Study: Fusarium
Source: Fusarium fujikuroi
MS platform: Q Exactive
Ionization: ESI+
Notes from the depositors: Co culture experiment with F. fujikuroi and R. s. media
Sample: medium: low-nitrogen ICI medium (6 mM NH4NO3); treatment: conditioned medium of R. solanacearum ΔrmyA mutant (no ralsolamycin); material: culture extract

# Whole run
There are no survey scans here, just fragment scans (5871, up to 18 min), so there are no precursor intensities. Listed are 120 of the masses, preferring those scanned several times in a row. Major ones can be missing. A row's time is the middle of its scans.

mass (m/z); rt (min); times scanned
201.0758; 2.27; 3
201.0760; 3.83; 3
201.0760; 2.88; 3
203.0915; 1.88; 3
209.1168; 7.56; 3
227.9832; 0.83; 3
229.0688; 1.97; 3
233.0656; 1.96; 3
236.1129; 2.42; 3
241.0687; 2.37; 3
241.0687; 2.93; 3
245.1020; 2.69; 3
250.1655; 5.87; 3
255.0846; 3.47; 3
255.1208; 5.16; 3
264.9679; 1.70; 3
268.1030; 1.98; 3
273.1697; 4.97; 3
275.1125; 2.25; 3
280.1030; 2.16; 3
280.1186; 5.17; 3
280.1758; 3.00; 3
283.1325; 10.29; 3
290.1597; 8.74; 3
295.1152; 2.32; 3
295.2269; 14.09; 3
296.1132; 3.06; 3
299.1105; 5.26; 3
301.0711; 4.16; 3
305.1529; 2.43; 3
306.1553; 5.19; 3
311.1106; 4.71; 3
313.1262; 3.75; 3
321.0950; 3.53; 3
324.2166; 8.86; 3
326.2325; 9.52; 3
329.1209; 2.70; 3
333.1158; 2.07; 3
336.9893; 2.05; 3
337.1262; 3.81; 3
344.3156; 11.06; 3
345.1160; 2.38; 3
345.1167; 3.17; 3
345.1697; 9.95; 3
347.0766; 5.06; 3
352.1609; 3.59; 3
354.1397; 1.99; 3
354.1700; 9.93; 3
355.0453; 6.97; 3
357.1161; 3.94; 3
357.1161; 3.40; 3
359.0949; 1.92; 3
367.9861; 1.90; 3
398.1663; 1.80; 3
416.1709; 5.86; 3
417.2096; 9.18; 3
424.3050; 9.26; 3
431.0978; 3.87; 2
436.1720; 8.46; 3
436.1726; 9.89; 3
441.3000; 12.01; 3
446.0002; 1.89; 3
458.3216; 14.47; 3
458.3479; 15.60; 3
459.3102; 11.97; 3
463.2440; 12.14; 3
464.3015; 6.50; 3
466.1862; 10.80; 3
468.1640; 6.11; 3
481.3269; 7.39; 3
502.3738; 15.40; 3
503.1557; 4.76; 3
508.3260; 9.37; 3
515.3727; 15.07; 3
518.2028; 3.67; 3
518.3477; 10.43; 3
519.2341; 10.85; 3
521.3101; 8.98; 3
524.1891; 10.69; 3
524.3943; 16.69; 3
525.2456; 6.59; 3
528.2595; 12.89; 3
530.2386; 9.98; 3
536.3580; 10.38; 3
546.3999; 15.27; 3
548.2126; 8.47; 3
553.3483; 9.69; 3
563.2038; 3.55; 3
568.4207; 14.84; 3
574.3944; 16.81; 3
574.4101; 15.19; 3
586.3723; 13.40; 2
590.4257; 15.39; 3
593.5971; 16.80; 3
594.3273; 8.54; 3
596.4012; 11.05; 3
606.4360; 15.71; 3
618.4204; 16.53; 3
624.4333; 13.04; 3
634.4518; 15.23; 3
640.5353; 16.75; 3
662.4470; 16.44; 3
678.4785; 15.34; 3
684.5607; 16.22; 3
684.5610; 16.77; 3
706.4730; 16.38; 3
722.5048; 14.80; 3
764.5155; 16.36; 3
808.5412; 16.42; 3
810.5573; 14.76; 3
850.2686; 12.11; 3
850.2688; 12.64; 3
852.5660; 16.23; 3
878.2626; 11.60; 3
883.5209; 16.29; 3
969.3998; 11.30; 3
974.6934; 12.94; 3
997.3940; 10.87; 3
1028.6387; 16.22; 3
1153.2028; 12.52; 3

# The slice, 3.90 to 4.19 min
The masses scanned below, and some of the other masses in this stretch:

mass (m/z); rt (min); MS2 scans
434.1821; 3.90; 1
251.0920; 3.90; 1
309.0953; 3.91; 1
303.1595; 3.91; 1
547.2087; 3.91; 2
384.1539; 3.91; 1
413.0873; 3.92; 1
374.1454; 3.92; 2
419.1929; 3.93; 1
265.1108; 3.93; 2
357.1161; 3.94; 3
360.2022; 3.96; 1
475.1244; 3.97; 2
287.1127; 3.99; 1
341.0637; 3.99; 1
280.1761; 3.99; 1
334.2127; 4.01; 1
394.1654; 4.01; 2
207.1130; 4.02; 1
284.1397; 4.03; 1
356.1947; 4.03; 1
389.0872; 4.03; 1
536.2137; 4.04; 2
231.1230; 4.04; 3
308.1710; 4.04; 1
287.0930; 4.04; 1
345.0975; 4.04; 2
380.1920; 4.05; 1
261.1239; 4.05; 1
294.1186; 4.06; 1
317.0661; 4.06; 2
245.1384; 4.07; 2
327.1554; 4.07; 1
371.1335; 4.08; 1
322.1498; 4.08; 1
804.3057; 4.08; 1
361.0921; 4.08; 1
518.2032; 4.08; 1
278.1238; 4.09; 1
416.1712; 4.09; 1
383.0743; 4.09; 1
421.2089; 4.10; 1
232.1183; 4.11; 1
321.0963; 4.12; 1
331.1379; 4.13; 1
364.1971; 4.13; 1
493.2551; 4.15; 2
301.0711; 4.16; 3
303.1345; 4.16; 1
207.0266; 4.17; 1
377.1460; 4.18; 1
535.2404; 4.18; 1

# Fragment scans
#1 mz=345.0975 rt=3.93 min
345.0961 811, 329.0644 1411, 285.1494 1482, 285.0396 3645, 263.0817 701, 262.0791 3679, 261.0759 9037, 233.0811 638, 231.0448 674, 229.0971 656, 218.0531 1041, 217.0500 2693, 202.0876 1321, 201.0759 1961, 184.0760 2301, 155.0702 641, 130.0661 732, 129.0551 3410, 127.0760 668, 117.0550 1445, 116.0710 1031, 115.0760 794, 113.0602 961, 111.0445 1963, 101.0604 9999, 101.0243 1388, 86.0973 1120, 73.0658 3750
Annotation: Small ions: 130.0661 C9H8N+, 129.0551 C6H9O3+, 127.0760 C7H11O2+, 117.0550 C5H9O3+, 116.0710 C5H10NO2+, 115.0760 C6H11O2+, 113.0602 C6H9O2+, 111.0445 C6H7O2+, 101.0604 C5H9O2+, 101.0243 C4H5O3+, 86.0973 C5H12N+, 73.0658 C4H9O+. No formula scored well. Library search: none.

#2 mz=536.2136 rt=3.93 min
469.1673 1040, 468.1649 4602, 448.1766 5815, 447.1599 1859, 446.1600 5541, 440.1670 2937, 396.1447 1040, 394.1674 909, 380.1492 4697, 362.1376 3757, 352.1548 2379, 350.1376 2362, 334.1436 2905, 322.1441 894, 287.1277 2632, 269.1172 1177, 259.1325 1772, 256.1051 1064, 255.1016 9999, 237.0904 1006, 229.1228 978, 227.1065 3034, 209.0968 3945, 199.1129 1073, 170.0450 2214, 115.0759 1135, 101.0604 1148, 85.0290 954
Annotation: Small ions: 115.0759 C6H11O2+, 101.0604 C5H9O2+, 85.0290 C4H5O2+. No formula scored well. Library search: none.

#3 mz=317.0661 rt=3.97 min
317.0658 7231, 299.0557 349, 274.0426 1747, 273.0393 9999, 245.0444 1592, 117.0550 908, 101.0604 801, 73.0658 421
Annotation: Tentative composition C16H13O7+. Estimated probability 0.69.
Annotated peaks: 245.0444 C13H9O5+; 273.0393 C14H9O6+; 317.0658 precursor

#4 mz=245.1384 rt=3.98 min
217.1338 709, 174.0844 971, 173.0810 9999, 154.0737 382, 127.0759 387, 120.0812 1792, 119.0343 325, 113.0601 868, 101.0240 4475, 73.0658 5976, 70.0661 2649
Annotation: Small ions: 120.0812 C8H10N+, 113.0601 C6H9O2+, 101.0240 C4H5O3+, 73.0658 C4H9O+, 70.0661 C4H8N+. Often a marker: 120.0812 (phenylalanine immonium), 70.0661 (proline immonium); isomers are possible. No formula scored well. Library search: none.

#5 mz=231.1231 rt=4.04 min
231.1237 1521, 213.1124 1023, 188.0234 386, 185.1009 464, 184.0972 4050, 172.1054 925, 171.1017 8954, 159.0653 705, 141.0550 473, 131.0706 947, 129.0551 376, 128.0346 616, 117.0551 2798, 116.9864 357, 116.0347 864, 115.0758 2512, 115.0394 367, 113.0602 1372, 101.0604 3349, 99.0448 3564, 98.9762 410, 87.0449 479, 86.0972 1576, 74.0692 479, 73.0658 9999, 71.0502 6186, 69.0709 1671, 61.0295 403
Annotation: Best formula C11H18O5 as [M+H]+; not identified further.
Annotated peaks: 61.0295 C2H5O2+; 69.0709 C5H9+; 71.0502 C4H7O+; 73.0658 C4H9O+; 87.0449 C4H7O2+; 99.0448 C5H7O2+; 101.0604 C5H9O2+; 113.0602 C6H9O2+; 115.0758 C6H11O2+; 117.0551 C5H9O3+; 131.0706 C6H11O3+; 141.0550 C7H9O3+; 159.0653 C7H11O4+; 171.1017 C9H15O3+; 213.1124 C11H17O4+; 231.1237 precursor

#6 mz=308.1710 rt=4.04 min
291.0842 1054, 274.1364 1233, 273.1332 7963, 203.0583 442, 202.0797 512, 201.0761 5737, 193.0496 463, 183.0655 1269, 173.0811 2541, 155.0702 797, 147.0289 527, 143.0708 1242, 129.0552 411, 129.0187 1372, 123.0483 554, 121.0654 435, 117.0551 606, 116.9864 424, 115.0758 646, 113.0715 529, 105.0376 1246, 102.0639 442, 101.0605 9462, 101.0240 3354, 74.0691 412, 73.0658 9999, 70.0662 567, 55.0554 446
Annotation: Small ions: 143.0708 C7H11O3+, 117.0551 C5H9O3+, 115.0758 C6H11O2+, 113.0715 C5H9N2O+, 101.0605 C5H9O2+, 101.0240 C4H5O3+, 73.0658 C4H9O+, 70.0662 C4H8N+. Tentative formulas, best first: C13H26NO7+ 0.44. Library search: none.

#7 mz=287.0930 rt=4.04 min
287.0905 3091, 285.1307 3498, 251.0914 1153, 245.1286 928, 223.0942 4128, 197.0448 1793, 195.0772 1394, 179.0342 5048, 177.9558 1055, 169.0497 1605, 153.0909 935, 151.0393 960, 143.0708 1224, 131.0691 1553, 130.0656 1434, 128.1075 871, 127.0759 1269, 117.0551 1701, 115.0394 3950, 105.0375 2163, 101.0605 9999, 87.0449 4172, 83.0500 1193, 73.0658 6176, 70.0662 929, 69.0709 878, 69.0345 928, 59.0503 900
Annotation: Small ions: 130.0656 C9H8N+, 128.1075 C7H14NO+, 117.0551 C5H9O3+, 115.0394 C5H7O3+, 101.0605 C5H9O2+, 87.0449 C4H7O2+, 83.0500 C5H7O+, 73.0658 C4H9O+, 69.0345 C4H5O+. No formula scored well. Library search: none.

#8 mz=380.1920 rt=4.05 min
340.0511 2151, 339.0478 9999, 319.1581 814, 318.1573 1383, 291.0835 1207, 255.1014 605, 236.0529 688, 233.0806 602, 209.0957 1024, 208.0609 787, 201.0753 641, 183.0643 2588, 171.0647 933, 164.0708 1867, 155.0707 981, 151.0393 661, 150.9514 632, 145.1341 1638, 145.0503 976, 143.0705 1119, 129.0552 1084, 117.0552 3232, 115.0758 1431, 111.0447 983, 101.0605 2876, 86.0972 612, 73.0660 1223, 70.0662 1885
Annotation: Tentative composition C16H30NO9+. A better scan would help confirm this.

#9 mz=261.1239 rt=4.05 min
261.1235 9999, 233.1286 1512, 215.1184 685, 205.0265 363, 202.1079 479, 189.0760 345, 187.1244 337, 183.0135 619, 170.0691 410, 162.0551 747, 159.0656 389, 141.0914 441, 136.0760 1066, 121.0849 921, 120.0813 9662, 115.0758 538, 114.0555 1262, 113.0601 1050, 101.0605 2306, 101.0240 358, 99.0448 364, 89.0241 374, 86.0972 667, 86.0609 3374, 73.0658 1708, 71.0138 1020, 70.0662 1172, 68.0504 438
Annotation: Likely formula C14H16N2O3 ([M+H]+, ion C14H17N2O3+). Estimated probability 0.97.
Structure candidates for C14H16N2O3 [M+H]+, most likely first: cyclo(Phe-4-Hyp), O=C1C(Cc2ccccc2)N=C(O)C2CC(O)CN12, p=13%; cyclo(-L-Phe-D-6-Hyp), O=C1C(Cc2ccccc2)N=C(O)C2(O)CCCN12, p=13%; not listed, p=74%
Annotated peaks: 68.0504 C4H6N+; 70.0662 C4H8N+; 71.0138 C3H3O2+; 73.0658 C4H9O+; 86.0609 C4H8NO+; 86.0972 C5H12N+; 101.0605 C5H9O2+; 113.0601 C6H9O2+; 114.0555 C5H8NO2+; 115.0758 C6H11O2+; 120.0813 C8H10N+; 136.0760 C8H10NO+; 141.0914 C8H13O2+; 162.0551 C9H8NO2+; 215.1184 C13H15N2O+; 233.1286 C13H17N2O2+; 261.1235 precursor

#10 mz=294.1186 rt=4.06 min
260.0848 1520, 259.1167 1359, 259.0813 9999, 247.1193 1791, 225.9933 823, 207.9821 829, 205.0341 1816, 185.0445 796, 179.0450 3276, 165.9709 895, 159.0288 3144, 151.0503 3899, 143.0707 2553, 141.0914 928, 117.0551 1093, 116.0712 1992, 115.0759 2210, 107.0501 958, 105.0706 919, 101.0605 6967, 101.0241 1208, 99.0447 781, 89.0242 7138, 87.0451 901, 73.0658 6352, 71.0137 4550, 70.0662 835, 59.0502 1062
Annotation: Tentative composition C11H20NO8+. The call may need more than this one scan. Estimated probability 0.63.
Annotated peaks: 59.0502 C3H7O+; 70.0662 C4H8N+; 71.0137 C3H3O2+; 73.0658 C4H9O+; 87.0451 C4H7O2+; 89.0242 C3H5O3+; 99.0447 C5H7O2+; 101.0241 C4H5O3+; 101.0605 C5H9O2+; 105.0706 C8H9+; 107.0501 C7H7O+; 115.0759 C6H11O2+; 116.0712 C5H10NO2+; 117.0551 C5H9O3+; 141.0914 C8H13O2+; 143.0707 C7H11O3+; 159.0288 C6H7O5+; 185.0445 C8H9O5+; 205.0341 C7H9O7+; 259.0813 C11H15O7+

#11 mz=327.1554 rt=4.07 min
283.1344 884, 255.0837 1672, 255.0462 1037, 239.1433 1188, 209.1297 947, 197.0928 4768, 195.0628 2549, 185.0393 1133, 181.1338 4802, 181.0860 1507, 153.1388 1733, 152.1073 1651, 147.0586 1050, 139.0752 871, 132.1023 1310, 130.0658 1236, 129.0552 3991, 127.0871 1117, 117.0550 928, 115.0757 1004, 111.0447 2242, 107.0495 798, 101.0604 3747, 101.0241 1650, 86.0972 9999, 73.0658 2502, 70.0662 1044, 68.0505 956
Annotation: Small ions: 153.1388 C9H17N2+, 132.1023 C6H14NO2+, 130.0658 C9H8N+, 129.0552 C6H9O3+, 127.0871 C6H11N2O+, 117.0550 C5H9O3+, 115.0757 C6H11O2+, 111.0447 C6H7O2+, 107.0495 C7H7O+, 101.0604 C5H9O2+, 101.0241 C4H5O3+, 86.0972 C5H12N+, 73.0658 C4H9O+, 68.0505 C4H6N+. Often a marker: 86.0972 (leucine or isoleucine immonium); isomers are possible. Tentative formulas, best first: C15H23N2O6+ 0.34. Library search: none.

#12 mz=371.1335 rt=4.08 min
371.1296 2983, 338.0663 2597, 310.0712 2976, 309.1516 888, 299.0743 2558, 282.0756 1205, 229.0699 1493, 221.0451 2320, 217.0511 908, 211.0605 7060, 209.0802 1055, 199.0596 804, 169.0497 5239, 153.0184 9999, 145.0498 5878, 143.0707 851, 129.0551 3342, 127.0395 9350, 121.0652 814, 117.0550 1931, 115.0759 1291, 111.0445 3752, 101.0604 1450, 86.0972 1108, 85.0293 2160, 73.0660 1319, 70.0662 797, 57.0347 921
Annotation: Small ions: 143.0707 C7H11O3+, 129.0551 C6H9O3+, 127.0395 C6H7O3+, 121.0652 C8H9O+, 117.0550 C5H9O3+, 115.0759 C6H11O2+, 111.0445 C6H7O2+, 101.0604 C5H9O2+, 86.0972 C5H12N+, 85.0293 C4H5O2+. No formula scored well. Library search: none.

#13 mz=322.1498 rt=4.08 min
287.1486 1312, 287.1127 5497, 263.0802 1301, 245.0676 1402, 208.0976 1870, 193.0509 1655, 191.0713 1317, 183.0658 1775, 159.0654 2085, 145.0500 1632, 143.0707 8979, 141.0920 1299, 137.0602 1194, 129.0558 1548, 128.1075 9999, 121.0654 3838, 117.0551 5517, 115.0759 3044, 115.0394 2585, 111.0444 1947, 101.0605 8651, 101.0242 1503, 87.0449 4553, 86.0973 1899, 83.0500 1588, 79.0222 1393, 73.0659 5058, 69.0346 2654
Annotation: Tentative formulas, best first: C13H24NO8+ 0.80. Under C13H24NO8+: fragment formulas: 287.1127 C13H19O7+, 245.0676 C10H13O7+, 208.0976 C11H14NO3+, 193.0509 C10H9O4+, 191.0713 C11H11O3+, 159.0654 C7H11O4+, 145.0500 C6H9O4+, 143.0707 C7H11O3+, 141.0920 C8H13O2+, 137.0602 C8H9O2+, 129.0558 C6H9O3+, 121.0654 C8H9O+, 117.0551 C5H9O3+, 115.0759 C6H11O2+, 115.0394 C5H7O3+, 111.0444 C6H7O2+, 101.0605 C5H9O2+, 101.0242 C4H5O3+, 87.0449 C4H7O2+, 83.0500 C5H7O+, 73.0659 C4H9O+, 69.0346 C4H5O+. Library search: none.

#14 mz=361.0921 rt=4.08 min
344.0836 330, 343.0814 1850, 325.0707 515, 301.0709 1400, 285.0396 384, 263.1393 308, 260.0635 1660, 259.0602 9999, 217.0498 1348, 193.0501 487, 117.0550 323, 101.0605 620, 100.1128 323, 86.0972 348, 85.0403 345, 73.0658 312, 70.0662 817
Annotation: Likely formula C18H16O8 ([M+H]+, ion C18H17O8+). Estimated probability 0.95.
Annotated peaks: 101.0605 C5H9O2+; 193.0501 C10H9O4+; 217.0498 C12H9O4+; 259.0602 C14H11O5+; 301.0709 C16H13O6+; 325.0707 C18H13O6+; 343.0814 C18H15O7+

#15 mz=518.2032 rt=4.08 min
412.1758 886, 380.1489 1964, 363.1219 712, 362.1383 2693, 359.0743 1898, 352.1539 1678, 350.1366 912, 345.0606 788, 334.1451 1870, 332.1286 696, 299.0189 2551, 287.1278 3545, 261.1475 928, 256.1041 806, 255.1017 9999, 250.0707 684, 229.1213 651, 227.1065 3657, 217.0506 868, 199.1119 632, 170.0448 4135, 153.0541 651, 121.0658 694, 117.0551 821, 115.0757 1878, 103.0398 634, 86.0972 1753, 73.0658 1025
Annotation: Small ions: 121.0658 C8H9O+, 117.0551 C5H9O3+, 115.0757 C6H11O2+, 103.0398 C4H7O3+, 86.0972 C5H12N+, 73.0658 C4H9O+. Often a marker: 86.0972 (leucine or isoleucine immonium); isomers are possible. Tentative formulas, best first: C26H32NO10+ 0.41. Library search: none.

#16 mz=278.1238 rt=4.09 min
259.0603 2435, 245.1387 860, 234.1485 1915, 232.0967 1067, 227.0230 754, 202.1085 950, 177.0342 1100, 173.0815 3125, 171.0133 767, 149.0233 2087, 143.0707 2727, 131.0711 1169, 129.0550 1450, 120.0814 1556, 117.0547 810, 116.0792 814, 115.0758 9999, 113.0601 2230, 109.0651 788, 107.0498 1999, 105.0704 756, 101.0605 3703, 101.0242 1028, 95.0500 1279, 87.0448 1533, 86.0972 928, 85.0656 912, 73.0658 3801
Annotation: Tentative formulas, best first: C11H20NO7+ 0.75. The first would be C11H19NO7 as [M+H]+. Under C11H20NO7+: fragments: 202.1085 C9H16NO4+, 173.0815 C8H13O4+, 149.0233 C8H5O3+, 143.0707 C7H11O3+, 131.0711 C6H11O3+, 129.0550 C6H9O3+, 120.0814 C8H10N+, 117.0547 C5H9O3+, 115.0758 C6H11O2+, 113.0601 C6H9O2+, 109.0651 C7H9O+, 107.0498 C7H7O+, 105.0704 C8H9+, 101.0605 C5H9O2+, 101.0242 C4H5O3+, 95.0500 C6H7O+, 87.0448 C4H7O2+, 86.0972 C5H12N+, 85.0656 C5H9O+, 73.0658 C4H9O+. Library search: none.

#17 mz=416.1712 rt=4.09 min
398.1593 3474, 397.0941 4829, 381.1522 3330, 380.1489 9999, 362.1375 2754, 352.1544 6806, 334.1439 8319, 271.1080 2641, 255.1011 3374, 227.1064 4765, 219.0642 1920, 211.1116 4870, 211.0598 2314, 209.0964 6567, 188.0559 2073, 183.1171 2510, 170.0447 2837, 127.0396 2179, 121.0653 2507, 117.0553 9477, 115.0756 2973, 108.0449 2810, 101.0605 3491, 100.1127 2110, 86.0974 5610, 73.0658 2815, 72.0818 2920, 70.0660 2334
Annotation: Likely formula C22H25NO7 ([M+H]+, ion C22H26NO7+). Estimated probability 0.75.
Annotated peaks: 70.0660 C4H8N+; 72.0818 C4H10N+; 73.0658 C4H9O+; 86.0974 C5H12N+; 100.1127 C6H14N+; 101.0605 C5H9O2+; 108.0449 C6H6NO+; 115.0756 C6H11O2+; 117.0553 C5H9O3+; 121.0653 C8H9O+; 127.0396 C6H7O3+; 170.0447 C7H8NO4+; 183.1171 C14H15+; 188.0559 C7H10NO5+; 209.0964 C15H13O+; 211.1116 C15H15O+; 334.1439 C21H20NO3+; 352.1544 C21H22NO4+; 362.1375 C19H22O7+•; 380.1489 C22H22NO5+

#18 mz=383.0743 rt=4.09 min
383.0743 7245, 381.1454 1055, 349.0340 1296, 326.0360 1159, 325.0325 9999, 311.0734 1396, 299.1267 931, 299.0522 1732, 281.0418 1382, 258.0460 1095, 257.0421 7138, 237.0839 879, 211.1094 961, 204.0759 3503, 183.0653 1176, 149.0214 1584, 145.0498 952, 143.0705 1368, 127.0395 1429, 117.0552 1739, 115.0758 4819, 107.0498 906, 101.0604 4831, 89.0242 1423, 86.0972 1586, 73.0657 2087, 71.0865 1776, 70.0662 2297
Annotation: Comes out with scan 14, and the two masses fit one molecule, C18H16O8, as [M+H]+ there and [M+Na]+ here. Going by this scan only: Small ions: 127.0395 C6H7O3+, 117.0552 C5H9O3+, 115.0758 C6H11O2+, 107.0498 C7H7O+, 101.0604 C5H9O2+, 89.0242 C3H5O3+, 86.0972 C5H12N+, 73.0657 C4H9O+, 71.0865 C5H11+. Often a marker: 86.0972 (leucine or isoleucine immonium); isomers are possible. No formula scored well. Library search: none.

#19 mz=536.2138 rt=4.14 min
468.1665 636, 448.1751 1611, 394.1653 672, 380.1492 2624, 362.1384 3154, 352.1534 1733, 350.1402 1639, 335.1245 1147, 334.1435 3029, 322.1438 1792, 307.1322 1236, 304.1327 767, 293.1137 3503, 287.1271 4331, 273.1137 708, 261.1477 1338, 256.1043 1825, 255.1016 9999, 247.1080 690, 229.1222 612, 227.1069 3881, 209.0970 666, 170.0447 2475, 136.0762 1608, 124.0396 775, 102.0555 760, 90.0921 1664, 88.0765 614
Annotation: Small ions: 136.0762 C8H10NO+, 124.0396 C6H6NO2+, 102.0555 C4H8NO2+, 90.0921 C4H12NO+, 88.0765 C4H10NO+. Often a marker: 136.0762 (tyrosine immonium); isomers are possible. No formula scored well. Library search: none.

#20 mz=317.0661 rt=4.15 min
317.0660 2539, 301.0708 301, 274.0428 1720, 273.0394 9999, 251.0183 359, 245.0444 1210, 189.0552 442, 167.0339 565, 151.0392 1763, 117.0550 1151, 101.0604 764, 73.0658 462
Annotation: Tentative composition C16H13O7+. Estimated probability 0.69.
Annotated peaks: 151.0392 C8H7O3+; 167.0339 C8H7O4+; 189.0552 C11H9O3+; 245.0444 C13H9O5+; 273.0394 C14H9O6+; 317.0660 precursor

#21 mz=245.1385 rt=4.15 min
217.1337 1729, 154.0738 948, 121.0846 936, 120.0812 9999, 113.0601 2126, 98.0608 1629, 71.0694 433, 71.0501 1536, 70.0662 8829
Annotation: Small ions: 120.0812 C8H10N+, 113.0601 C6H9O2+, 98.0608 C5H8NO+, 71.0501 C4H7O+. Often a marker: 120.0812 (phenylalanine immonium); isomers are possible. No formula scored well. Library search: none.

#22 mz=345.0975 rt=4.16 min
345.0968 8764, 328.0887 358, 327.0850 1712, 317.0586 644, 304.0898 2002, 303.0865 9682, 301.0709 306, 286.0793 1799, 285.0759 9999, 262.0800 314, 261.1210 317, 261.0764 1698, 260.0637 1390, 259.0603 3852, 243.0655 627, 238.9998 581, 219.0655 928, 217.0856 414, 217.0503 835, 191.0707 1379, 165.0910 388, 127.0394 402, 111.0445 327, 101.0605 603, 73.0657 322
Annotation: Formula only (level 4): ion C18H17O7+; adduct uncertain.
Annotated peaks: 101.0605 C5H9O2+; 127.0394 C6H7O3+; 191.0707 C11H11O3+; 217.0503 C12H9O4+; 219.0655 C12H11O4+; 243.0655 C14H11O4+; 259.0603 C14H11O5+; 261.0764 C14H13O5+; 285.0759 C16H13O5+; 303.0865 C16H15O6+; 345.0968 precursor

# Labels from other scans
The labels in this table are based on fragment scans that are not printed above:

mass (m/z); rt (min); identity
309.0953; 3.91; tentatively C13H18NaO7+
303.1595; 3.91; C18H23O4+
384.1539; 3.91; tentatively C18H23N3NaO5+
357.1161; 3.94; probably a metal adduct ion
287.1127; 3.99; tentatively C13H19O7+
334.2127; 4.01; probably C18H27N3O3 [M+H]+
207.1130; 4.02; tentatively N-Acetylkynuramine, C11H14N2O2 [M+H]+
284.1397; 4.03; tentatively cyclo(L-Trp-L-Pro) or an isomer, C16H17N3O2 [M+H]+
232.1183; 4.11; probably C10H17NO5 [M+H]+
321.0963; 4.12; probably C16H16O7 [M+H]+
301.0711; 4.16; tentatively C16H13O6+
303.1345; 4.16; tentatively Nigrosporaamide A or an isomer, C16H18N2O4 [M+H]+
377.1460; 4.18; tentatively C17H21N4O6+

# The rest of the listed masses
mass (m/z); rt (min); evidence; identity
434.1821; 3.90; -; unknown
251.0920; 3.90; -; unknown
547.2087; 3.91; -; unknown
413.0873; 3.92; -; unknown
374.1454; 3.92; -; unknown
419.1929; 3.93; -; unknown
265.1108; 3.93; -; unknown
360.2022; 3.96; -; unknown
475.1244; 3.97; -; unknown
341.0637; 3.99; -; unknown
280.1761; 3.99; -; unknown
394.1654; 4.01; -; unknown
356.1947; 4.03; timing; probably [M+Na]+ of the molecule that gives 334.2127 (C18H27N3O3)
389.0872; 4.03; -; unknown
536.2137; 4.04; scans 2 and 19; unknown
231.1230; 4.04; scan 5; probably C11H18O5 [M+H]+
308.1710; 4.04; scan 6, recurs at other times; unknown (perhaps background, or a peak's tail)
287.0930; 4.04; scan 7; unknown
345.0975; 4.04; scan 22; C18H17O7+
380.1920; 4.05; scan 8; tentatively C16H30NO9+
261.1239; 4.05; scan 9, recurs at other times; probably C14H16N2O3 [M+H]+ (perhaps background, or a peak's tail)
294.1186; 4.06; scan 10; tentatively C11H20NO8+
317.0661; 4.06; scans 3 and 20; tentatively C16H13O7+
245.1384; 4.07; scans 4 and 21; unknown
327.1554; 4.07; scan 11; unknown
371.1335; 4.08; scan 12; unknown
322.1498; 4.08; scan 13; unknown
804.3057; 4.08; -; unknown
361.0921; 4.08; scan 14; probably C18H16O8 [M+H]+
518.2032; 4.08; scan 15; unknown
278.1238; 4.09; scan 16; unknown
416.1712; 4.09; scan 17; probably C22H25NO7 [M+H]+
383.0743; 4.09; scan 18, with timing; probably [M+Na]+ of the molecule that gives 361.0921 (C18H16O8)
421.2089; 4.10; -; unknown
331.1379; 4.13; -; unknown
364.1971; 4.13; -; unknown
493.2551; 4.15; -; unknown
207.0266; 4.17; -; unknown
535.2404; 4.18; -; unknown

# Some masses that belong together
- At 4.01 min, 2 masses probably come from one molecule, C18H27N3O3: 334.2127 [M+H]+ and 356.1947 [M+Na]+.
- At 4.08 min, 2 masses probably come from one molecule, C18H16O8: 361.0921 [M+H]+ and 383.0743 [M+Na]+.